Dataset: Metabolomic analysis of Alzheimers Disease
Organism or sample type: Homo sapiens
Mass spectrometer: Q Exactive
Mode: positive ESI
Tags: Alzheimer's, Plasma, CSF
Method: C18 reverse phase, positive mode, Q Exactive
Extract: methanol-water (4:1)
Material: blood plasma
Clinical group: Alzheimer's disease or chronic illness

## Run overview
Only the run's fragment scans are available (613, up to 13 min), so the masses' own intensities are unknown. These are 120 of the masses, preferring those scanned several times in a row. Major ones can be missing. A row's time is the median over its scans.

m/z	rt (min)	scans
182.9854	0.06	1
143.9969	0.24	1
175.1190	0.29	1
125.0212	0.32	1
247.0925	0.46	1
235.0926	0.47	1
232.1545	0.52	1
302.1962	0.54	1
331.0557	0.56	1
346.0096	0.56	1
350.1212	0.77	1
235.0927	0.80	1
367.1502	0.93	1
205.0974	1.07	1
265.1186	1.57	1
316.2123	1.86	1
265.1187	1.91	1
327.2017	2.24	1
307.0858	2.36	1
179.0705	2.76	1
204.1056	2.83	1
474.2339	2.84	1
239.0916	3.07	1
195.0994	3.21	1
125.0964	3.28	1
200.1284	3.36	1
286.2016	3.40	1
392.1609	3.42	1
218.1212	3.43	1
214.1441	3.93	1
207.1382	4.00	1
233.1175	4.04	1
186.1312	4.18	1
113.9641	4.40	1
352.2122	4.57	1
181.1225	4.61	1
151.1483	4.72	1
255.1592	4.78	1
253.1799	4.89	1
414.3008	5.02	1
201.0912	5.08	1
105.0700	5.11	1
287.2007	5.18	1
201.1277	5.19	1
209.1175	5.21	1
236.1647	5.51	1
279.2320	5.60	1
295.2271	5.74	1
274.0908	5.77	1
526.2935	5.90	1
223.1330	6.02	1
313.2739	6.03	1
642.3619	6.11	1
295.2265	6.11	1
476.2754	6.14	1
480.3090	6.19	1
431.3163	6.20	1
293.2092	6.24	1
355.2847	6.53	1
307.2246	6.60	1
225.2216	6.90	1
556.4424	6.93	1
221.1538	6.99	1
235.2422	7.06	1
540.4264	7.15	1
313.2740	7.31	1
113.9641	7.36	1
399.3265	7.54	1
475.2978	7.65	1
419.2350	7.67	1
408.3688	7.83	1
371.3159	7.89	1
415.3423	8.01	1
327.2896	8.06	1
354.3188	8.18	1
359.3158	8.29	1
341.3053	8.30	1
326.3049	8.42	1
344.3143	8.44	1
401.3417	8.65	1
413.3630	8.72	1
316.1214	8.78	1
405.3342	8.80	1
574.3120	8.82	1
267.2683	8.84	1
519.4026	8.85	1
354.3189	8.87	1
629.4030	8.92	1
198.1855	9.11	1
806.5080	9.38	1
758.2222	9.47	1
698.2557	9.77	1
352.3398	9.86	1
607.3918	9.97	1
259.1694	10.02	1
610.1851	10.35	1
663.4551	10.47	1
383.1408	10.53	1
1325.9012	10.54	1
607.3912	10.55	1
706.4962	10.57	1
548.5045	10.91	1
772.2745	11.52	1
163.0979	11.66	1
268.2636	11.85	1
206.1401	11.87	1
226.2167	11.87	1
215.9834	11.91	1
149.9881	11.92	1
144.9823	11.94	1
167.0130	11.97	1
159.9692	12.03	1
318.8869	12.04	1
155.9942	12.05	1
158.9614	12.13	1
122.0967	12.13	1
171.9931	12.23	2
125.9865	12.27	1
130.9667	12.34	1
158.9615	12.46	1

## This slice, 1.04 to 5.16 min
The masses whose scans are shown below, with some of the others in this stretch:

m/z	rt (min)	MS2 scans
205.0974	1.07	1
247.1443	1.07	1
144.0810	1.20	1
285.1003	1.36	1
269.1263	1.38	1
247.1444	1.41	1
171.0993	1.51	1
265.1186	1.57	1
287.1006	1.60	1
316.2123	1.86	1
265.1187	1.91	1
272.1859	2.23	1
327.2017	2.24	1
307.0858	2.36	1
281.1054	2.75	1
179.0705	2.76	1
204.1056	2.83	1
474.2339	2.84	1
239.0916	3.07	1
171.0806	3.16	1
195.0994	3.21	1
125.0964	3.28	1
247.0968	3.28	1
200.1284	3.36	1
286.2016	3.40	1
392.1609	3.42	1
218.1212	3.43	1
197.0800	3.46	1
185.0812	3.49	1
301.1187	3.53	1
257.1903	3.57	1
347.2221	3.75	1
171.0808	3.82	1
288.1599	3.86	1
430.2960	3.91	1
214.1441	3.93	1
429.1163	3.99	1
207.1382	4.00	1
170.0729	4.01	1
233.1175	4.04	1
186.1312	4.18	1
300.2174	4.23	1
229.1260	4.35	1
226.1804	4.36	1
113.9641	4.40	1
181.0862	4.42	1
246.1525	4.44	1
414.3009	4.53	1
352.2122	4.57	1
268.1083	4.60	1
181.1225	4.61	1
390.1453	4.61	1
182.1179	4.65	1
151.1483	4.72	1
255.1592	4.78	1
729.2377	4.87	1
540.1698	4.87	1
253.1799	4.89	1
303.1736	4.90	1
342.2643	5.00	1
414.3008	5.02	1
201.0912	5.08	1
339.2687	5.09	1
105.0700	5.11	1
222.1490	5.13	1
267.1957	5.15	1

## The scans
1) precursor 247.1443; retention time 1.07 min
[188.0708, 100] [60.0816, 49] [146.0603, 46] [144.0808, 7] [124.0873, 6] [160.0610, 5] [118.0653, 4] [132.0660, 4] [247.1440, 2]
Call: Hypaphorine, C[N+](C)(C)C(Cc1c[nH]c2ccccc12)C(=O)O; C14H19N2O2, [M]+. No standard was run.
Structure candidates for C14H19N2O2 [M]+, most likely first: 90% Hypaphorine, C[N+](C)(C)C(Cc1c[nH]c2ccccc12)C(=O)O | 10% not listed
Fragment ions: 247.1440 C14H19N2O2+ precursor | 188.0708 C11H10NO2+ from *C(Cc1c[nH]c2ccccc12)C(=O)O | 146.0603 C9H8NO+ | 144.0808 C10H10N+ | 118.0653 C8H8N+ from *c1c[nH]c2ccccc12 | 60.0816 C3H10N+ protonated trimethylamine

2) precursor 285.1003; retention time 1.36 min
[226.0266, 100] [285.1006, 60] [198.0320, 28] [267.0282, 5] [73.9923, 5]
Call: The ion is C14H18KN2O2+. Another ion of the same compound would help confirm this.
Fragment ions: 285.1006 C14H18KN2O2+ precursor | 226.0266 C11H9KNO2+ loss of C3H9N | 198.0320 C10H9KNO+ loss of C4H9NO

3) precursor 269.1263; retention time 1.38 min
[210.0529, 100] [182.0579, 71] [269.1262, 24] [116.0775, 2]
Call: The ion is C14H18N2NaO2+. Another ion of the same compound would help confirm this.
Fragment ions: 269.1262 C14H18N2NaO2+ precursor | 210.0529 C11H9NNaO2+ loss of C3H9N | 182.0579 C10H9NNaO+ loss of C4H9NO

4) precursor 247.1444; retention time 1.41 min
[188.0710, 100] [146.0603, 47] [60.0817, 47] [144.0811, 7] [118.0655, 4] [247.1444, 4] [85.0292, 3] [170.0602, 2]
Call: Level 2: Hypaphorine | C14H18N2O2 | [M+H]+ | C[N+](C)(C)C(Cc1c[nH]c2ccccc12)C(=O)[O-].
Fragment ions: 247.1444 C14H19N2O2+ precursor | 188.0710 C11H10NO2+ loss of C3H9N | 170.0602 C11H8NO+ | 146.0603 C9H8NO+ | 144.0811 C10H10N+ | 118.0655 C8H8N+ from *c1c[nH]c2ccccc12 | 60.0817 C3H10N+ protonated trimethylamine

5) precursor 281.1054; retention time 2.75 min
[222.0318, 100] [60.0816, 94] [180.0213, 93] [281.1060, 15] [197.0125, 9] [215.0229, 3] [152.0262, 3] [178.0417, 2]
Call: C14H18ClN2O2+; most likely C14H18ClN2O2 as [M]+. No structure assigned.
Structure candidates for C14H18ClN2O2 [M]+, most likely first: 7% C[N+](C)(C)C(Cc1c[nH]c2ccc(Cl)cc12)C(=O)O (in silico) | 5% C[N+](C)(C)C(Cc1c[nH]c2c(Cl)cccc12)C(=O)O (in silico) | 88% not listed
Fragment ions: 281.1060 C14H18ClN2O2+ precursor | 222.0318 C11H9ClNO2+ loss of C3H9N | 197.0125 C8H6ClN2O2+ loss of C6H12 | 180.0213 C9H7ClNO+ | 60.0816 C3H10N+

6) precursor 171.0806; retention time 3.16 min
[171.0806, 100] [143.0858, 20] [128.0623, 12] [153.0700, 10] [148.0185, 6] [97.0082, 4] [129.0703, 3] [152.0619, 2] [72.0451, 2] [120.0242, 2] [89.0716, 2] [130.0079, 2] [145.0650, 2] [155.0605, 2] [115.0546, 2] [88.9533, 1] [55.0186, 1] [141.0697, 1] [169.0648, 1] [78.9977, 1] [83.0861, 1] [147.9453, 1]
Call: The ion is C12H11O+.
Fragment ions: 171.0806 C12H11O+ precursor | 153.0700 C12H9+ loss of H2O | 152.0619 C12H8+• | 145.0650 C10H9O+ loss of C2H2 | 143.0858 C11H11+ loss of CO | 129.0703 C10H9+ loss of C2H2O | 128.0623 C10H8+• | 115.0546 C9H7+ loss of C3H4O | 55.0186 C3H3O+

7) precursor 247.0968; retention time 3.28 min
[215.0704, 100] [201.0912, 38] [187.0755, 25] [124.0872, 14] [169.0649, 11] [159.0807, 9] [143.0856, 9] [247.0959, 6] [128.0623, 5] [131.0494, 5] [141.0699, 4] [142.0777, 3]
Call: C14H15O4+; most likely C14H14O4 as [M+H]+. No structure assigned.
Fragment ions: 247.0959 C14H15O4+ precursor | 215.0704 C13H11O3+ loss of CH4O | 201.0912 C13H13O2+ loss of CH2O2 | 187.0755 C12H11O2+ loss of C2H4O2 | 169.0649 C12H9O+ loss of C2H6O3 | 159.0807 C11H11O+ loss of C3H4O3 | 143.0856 C11H11+ | 141.0699 C11H9+ | 131.0494 C9H7O+

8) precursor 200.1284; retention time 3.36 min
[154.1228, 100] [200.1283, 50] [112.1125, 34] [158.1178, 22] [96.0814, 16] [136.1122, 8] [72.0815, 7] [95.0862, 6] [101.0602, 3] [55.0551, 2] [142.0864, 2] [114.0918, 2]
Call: C10H18NO3+; most likely C10H17NO3 as [M+H]+. No structure assigned.
Structure candidates for C10H17NO3 [M+H]+, most likely first: 45% 3-methyl-2-[[(Z)-4-oxopent-2-en-2-yl]amino]butanoic acid, CC(=O)C=C(C)NC(C(=O)O)C(C)C | 55% not listed
Fragment ions: 200.1283 C10H18NO3+ precursor | 158.1178 C8H16NO2+ loss of C2H2O | 154.1228 C9H16NO+ loss of CH2O2 | 136.1122 C9H14N+ loss of CH2O2 + H2O | 112.1125 C7H14N+ loss of C3H4O3 | 96.0814 C6H10N+ | 95.0862 C7H11+ | 72.0815 C4H10N+

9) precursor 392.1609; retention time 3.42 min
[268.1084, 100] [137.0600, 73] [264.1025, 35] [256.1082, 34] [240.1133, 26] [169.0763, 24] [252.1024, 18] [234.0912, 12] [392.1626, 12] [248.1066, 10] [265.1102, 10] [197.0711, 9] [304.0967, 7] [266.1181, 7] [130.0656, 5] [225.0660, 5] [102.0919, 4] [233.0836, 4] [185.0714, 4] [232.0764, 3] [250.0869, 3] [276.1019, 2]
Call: C22H22N3O4+; most likely C22H21N3O4 as [M+H]+. No structure assigned.
Structure candidates for C22H21N3O4 [M+H]+, most likely first: 45% COc1cc(C2c3[nH]c4ccccc4c3CC3C(=O)N(C)CC(=O)N32)ccc1O | 55% not listed
Fragment ions: 392.1626 C22H22N3O4+ precursor | 268.1084 C15H14N3O2+ | 266.1181 C17H16NO2+ | 264.1025 C17H14NO2+ | 256.1082 C14H14N3O2+ | 252.1024 C16H14NO2+ | 240.1133 C14H14N3O+ | 225.0660 C13H9N2O2+ | 197.0711 C12H9N2O+ | 169.0763 C11H9N2+ | 137.0600 C8H9O2+ | 130.0656 C9H8N+ | 102.0919 C5H12NO+

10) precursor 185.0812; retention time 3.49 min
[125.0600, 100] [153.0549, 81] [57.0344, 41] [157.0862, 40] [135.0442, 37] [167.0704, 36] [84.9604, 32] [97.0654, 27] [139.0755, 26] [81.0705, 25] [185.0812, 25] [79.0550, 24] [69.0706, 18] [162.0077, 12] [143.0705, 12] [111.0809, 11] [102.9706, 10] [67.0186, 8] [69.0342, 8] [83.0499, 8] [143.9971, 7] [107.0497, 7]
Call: The ion is C9H13O4+.
Fragment ions: 185.0812 C9H13O4+ precursor | 167.0704 C9H11O3+ loss of H2O | 157.0862 C8H13O3+ loss of CO | 153.0549 C8H9O3+ loss of CH4O | 143.0705 C7H11O3+ loss of C2H2O | 139.0755 C8H11O2+ loss of CH2O2 | 135.0442 C8H7O2+ | 125.0600 C7H9O2+ loss of C2H4O2 | 111.0809 C7H11O+ loss of C2H2O3 | 107.0497 C7H7O+ loss of C2H6O3 | 97.0654 C6H9O+ loss of C3H4O3 | 83.0499 C5H7O+ | 81.0705 C6H9+ | 79.0550 C6H7+ | 69.0706 C5H9+ | 69.0342 C4H5O+ | 67.0186 C4H3O+ | 57.0344 C3H5O+

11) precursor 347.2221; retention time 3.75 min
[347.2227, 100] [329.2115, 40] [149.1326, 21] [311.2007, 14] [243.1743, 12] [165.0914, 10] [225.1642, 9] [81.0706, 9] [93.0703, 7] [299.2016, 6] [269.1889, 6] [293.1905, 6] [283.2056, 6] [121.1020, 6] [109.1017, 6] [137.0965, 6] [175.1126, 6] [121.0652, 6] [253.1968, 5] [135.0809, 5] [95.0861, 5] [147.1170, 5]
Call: The ion is C21H31O4+.
Fragment ions: 347.2227 C21H31O4+ precursor | 299.2016 C20H27O2+ loss of CH4O2 | 293.1905 C21H25O+ loss of 3 H2O | 253.1968 C19H25+ loss of C2H6O4 | 225.1642 C17H21+ | 175.1126 C12H15O+ | 165.0914 C10H13O2+ | 149.1326 C11H17+ | 147.1170 C11H15+ | 137.0965 C9H13O+ | 135.0809 C9H11O+ | 121.1020 C9H13+ | 121.0652 C8H9O+ | 109.1017 C8H13+ | 95.0861 C7H11+ | 93.0703 C7H9+ | 81.0706 C6H9+

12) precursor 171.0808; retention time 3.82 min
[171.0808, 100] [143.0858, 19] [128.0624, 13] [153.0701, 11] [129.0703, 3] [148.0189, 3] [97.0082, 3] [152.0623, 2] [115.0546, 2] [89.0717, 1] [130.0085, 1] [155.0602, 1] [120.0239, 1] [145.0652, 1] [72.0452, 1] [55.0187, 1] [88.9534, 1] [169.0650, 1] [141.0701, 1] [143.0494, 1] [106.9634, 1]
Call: The ion is C12H11O+.
Fragment ions: 171.0808 C12H11O+ precursor | 153.0701 C12H9+ loss of H2O | 152.0623 C12H8+• | 145.0652 C10H9O+ loss of C2H2 | 143.0858 C11H11+ loss of CO | 141.0701 C11H9+ loss of CH2O | 129.0703 C10H9+ loss of C2H2O | 128.0624 C10H8+• | 115.0546 C9H7+ loss of C3H4O | 55.0187 C3H3O+

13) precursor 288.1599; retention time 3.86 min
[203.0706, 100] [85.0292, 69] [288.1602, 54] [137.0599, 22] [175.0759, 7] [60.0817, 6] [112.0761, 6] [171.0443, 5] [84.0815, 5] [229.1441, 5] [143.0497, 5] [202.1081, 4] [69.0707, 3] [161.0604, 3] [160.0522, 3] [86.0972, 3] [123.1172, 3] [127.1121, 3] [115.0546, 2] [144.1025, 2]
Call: The ion is C17H22NO3+.
Fragment ions: 288.1602 C17H22NO3+ precursor | 203.0706 C12H11O3+ loss of C5H11N | 175.0759 C11H11O2+ | 171.0443 C11H7O2+ | 143.0497 C10H7O+ | 137.0599 C8H9O2+ | 112.0761 C6H10NO+ | 85.0292 C4H5O2+ | 84.0815 C5H10N+ | 60.0817 C3H10N+

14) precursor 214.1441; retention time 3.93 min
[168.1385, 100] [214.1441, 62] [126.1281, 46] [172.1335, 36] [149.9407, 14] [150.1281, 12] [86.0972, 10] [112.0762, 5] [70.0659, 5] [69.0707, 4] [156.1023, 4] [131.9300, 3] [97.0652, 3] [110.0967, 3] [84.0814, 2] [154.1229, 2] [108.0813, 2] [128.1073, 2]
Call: C11H20NO3+; most likely C11H19NO3 as [M+H]+. No structure assigned.
Structure candidates for C11H19NO3 [M+H]+, most likely first: 30% 4-methyl-2-[[(Z)-4-oxopent-2-en-2-yl]amino]pentanoic acid, CC(=O)C=C(C)NC(CC(C)C)C(=O)O | 3% CCC(C)C(NC(C)=CC(C)=O)C(=O)O (in silico) | 67% not listed
Fragment ions: 214.1441 C11H20NO3+ precursor | 172.1335 C9H18NO2+ loss of C2H2O | 168.1385 C10H18NO+ loss of CH2O2 | 150.1281 C10H16N+ loss of CH2O2 + H2O | 126.1281 C8H16N+ loss of C3H4O3 | 112.0762 C6H10NO+ | 86.0972 C5H12N+ | 70.0659 C4H8N+

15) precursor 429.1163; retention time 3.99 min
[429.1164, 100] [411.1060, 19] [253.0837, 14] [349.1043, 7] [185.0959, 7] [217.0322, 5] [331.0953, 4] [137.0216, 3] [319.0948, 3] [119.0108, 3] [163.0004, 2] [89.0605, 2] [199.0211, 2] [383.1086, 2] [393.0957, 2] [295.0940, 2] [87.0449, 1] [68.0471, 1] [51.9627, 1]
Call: The ion is C20H22NaO9+.
Fragment ions: 429.1164 C20H22NaO9+ precursor | 411.1060 C20H20NaO8+ loss of H2O | 319.0948 C18H16NaO4+ | 217.0322 C6H10NaO7+ | 163.0004 C6H4NaO4+ | 137.0216 C5H6NaO3+ | 119.0108 C5H4NaO2+ | 89.0605 C4H9O2+ | 87.0449 C4H7O2+

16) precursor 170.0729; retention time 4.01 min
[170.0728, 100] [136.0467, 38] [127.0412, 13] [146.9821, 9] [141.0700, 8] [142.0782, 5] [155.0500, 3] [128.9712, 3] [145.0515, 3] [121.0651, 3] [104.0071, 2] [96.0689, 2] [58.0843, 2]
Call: Precursor loses CO to 142.0782.

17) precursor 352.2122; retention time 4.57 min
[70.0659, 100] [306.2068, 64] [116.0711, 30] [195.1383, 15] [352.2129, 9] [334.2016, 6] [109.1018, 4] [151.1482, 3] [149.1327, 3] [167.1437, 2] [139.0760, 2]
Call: C19H30NO5+; most likely C19H29NO5 as [M+H]+. No structure assigned. Class: Carboxylic acids and derivatives.
Fragment ions: 352.2129 C19H30NO5+ precursor | 306.2068 C18H28NO3+ loss of CH2O2 | 195.1383 C12H19O2+ | 116.0711 C5H10NO2+ | 109.1018 C8H13+ | 70.0659 C4H8N+

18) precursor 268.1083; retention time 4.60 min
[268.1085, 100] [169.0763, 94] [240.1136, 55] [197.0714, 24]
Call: C15H14N3O2+; most likely C15H13N3O2 as [M+H]+. No structure assigned.
Fragment ions: 268.1085 C15H14N3O2+ precursor | 240.1136 C14H14N3O+ loss of CO | 197.0714 C12H9N2O+ loss of C3H5NO | 169.0763 C11H9N2+ loss of C4H5NO2

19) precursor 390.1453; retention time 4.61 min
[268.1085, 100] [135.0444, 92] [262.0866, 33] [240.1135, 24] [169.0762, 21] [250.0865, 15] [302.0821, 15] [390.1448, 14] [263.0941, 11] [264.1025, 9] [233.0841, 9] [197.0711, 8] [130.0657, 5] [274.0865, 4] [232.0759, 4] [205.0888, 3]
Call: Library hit: Tadalafil; C22H19N3O4; [M+H]+; CN1CC(=O)N2C(Cc3c([nH]c4ccccc34)C2c2ccc3c(c2)OCO3)C1=O.
Fragment ions: 390.1448 C22H20N3O4+ precursor | 302.0821 C19H12NO3+ loss of C3H8N2O | 274.0865 C18H12NO2+ | 268.1085 C15H14N3O2+ from *C1c2[nH]c3ccccc3c2CC2C(=O)N(C)CC(=O)N21 | 264.1025 C17H14NO2+ | 262.0866 C17H12NO2+ | 250.0865 C16H12NO2+ | 240.1135 C14H14N3O+ | 232.0759 C16H10NO+ | 197.0711 C12H9N2O+ | 169.0762 C11H9N2+ | 135.0444 C8H7O2+ | 130.0657 C9H8N+ indolylmethyl (quinolinium)

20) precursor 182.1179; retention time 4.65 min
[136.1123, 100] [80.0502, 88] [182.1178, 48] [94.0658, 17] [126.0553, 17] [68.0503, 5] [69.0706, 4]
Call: C10H16NO2+; most likely C10H15NO2 as [M+H]+. No structure assigned. Class: Carboxylic acids and derivatives.
Structure candidates for C10H15NO2 [M+H]+, most likely first: 24% 4-methyl-2-(1h-pyrrol-1-yl)pentanoic acid, CC(C)CC(C(=O)O)n1cccc1 | 6% 3-methyl-2-pyrrol-1-ylpentanoic acid, CCC(C)C(C(=O)O)n1cccc1 | 70% not listed
Fragment ions: 182.1178 C10H16NO2+ precursor | 136.1123 C9H14N+ loss of CH2O2 | 126.0553 C6H8NO2+ loss of C4H8 | 94.0658 C6H8N+ loss of C4H8O2 | 80.0502 C5H6N+ | 68.0503 C4H6N+

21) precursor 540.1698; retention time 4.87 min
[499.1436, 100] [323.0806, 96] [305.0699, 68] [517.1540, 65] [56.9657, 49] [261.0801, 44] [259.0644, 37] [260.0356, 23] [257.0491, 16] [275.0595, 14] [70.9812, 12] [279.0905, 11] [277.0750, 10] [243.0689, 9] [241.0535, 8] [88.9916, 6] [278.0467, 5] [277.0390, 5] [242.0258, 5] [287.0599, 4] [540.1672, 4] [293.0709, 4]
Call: Tentative formulas, best first: C28H30NO8S+, score 0.14.

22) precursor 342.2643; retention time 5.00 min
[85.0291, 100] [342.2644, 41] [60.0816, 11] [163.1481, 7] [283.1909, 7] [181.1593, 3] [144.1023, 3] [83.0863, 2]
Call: [M+H]+ of CAR 12:1, C19H35NO4 (rule-based lipid annotation). The chain is known only by its carbons and double bonds.
Fragment ions: 342.2644 C19H36NO4+ precursor | 283.1909 C16H27O4+ loss of C3H9N | 163.1481 C12H19+ | 85.0291 C4H5O2+ | 60.0816 C3H10N+

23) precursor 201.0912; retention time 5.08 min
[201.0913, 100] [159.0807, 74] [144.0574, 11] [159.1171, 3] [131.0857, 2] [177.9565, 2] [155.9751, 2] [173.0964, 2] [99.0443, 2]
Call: The ion is C13H13O2+. Class: Naphthalenes.
Fragment ions: 201.0913 C13H13O2+ precursor | 159.0807 C11H11O+ loss of C2H2O | 144.0574 C10H8O+•

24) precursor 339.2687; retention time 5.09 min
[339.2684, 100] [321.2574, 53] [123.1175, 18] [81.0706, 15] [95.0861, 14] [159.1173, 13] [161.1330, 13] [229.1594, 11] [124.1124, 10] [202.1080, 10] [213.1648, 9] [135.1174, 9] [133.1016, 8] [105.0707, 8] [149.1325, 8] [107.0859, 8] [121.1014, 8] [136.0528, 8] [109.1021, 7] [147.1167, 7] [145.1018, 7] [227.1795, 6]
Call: Ion formula probably C24H35O+.
Fragment ions: 339.2684 C24H35O+ precursor | 229.1594 C16H21O+ | 227.1795 C17H23+ | 213.1648 C16H21+ | 161.1330 C12H17+ | 159.1173 C12H15+ | 149.1325 C11H17+ | 147.1167 C11H15+ | 145.1018 C11H13+ | 135.1174 C10H15+ | 133.1016 C10H13+ | 123.1175 C9H15+ | 121.1014 C9H13+ | 109.1021 C8H13+ | 107.0859 C8H11+ | 105.0707 C8H9+ | 95.0861 C7H11+ | 81.0706 C6H9+

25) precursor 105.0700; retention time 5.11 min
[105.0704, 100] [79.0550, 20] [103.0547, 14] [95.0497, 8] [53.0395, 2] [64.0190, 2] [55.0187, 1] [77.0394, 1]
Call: The ion is C8H9+.
Fragment ions: 105.0704 C8H9+ precursor | 79.0550 C6H7+ loss of C2H2 | 53.0395 C4H5+ loss of C4H4

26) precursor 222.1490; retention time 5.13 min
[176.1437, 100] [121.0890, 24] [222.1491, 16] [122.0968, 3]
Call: The ion is C13H20NO2+. Class: Carboxylic acids and derivatives.
Fragment ions: 222.1491 C13H20NO2+ precursor | 176.1437 C12H18N+ loss of CH2O2 | 121.0890 C8H11N+•

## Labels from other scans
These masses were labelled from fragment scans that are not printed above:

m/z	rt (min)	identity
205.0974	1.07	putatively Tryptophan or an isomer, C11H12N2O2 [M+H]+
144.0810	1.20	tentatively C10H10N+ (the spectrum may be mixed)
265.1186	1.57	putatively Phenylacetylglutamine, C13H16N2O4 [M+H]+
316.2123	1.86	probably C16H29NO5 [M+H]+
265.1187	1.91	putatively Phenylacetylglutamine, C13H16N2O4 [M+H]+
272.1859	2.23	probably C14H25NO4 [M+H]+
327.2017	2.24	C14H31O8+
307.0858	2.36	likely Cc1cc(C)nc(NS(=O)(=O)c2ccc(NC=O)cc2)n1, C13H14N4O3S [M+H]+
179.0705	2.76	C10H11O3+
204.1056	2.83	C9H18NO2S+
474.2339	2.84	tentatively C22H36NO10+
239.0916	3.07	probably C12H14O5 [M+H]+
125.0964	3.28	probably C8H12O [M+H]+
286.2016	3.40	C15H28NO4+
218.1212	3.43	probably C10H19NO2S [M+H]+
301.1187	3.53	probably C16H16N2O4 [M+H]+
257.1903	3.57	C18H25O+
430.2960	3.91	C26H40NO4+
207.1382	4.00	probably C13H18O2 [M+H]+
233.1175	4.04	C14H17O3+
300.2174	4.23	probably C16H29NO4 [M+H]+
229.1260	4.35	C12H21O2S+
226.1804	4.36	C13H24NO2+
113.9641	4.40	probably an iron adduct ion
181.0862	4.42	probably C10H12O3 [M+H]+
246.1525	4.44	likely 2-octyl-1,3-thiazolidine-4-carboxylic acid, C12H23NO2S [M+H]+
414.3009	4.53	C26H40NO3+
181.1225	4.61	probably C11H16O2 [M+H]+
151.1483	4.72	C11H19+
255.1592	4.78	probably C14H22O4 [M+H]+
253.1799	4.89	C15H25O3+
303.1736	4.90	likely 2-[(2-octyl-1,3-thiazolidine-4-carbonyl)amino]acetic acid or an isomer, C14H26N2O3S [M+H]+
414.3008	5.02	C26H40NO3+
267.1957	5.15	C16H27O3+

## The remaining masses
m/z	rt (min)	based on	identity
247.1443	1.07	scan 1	Hypaphorine, C14H19N2O2 [M]+
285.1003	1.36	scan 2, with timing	probably [M+K]+ of the molecule that gives 247.1444 (putatively Hypaphorine)
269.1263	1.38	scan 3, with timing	probably [M+Na]+ of the molecule that gives 247.1444 (putatively Hypaphorine)
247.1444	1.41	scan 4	putatively Hypaphorine, C14H18N2O2 [M+H]+
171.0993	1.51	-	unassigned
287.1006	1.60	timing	probably [M+Na]+ of the molecule that gives 265.1186 (putatively Phenylacetylglutamine)
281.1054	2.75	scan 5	probably C14H18ClN2O2 [M]+
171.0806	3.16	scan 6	C12H11O+
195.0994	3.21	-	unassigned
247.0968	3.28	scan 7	probably C14H14O4 [M+H]+
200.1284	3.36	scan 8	probably C10H17NO3 [M+H]+
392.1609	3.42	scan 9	probably C22H21N3O4 [M+H]+
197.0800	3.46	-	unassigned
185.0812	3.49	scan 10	C9H13O4+
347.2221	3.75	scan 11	C21H31O4+
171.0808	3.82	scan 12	C12H11O+
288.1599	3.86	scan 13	C17H22NO3+
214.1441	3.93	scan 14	probably C11H19NO3 [M+H]+
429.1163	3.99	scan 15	C20H22NaO9+
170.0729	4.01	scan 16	unassigned
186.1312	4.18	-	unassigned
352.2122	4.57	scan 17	probably C19H29NO5 [M+H]+
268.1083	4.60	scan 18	probably C15H13N3O2 [M+H]+
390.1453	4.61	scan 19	putatively Tadalafil, C22H19N3O4 [M+H]+
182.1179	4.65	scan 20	probably C10H15NO2 [M+H]+
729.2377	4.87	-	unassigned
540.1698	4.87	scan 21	unassigned
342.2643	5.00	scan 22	CAR 12:1, C19H35NO4 [M+H]+
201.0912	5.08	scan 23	C13H13O2+
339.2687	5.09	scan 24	tentatively C24H35O+
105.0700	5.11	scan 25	C8H9+
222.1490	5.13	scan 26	C13H20NO2+

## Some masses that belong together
- At 1.41 min, 3 masses probably come from one molecule, putatively Hypaphorine (C14H18N2O2): 247.1444 [M+H]+, 269.1263 [M+Na]+ and 285.1003 [M+K]+.
- At 1.57 min, 2 masses probably come from one molecule, putatively Phenylacetylglutamine (C13H16N2O4): 265.1186 [M+H]+ and 287.1006 [M+Na]+.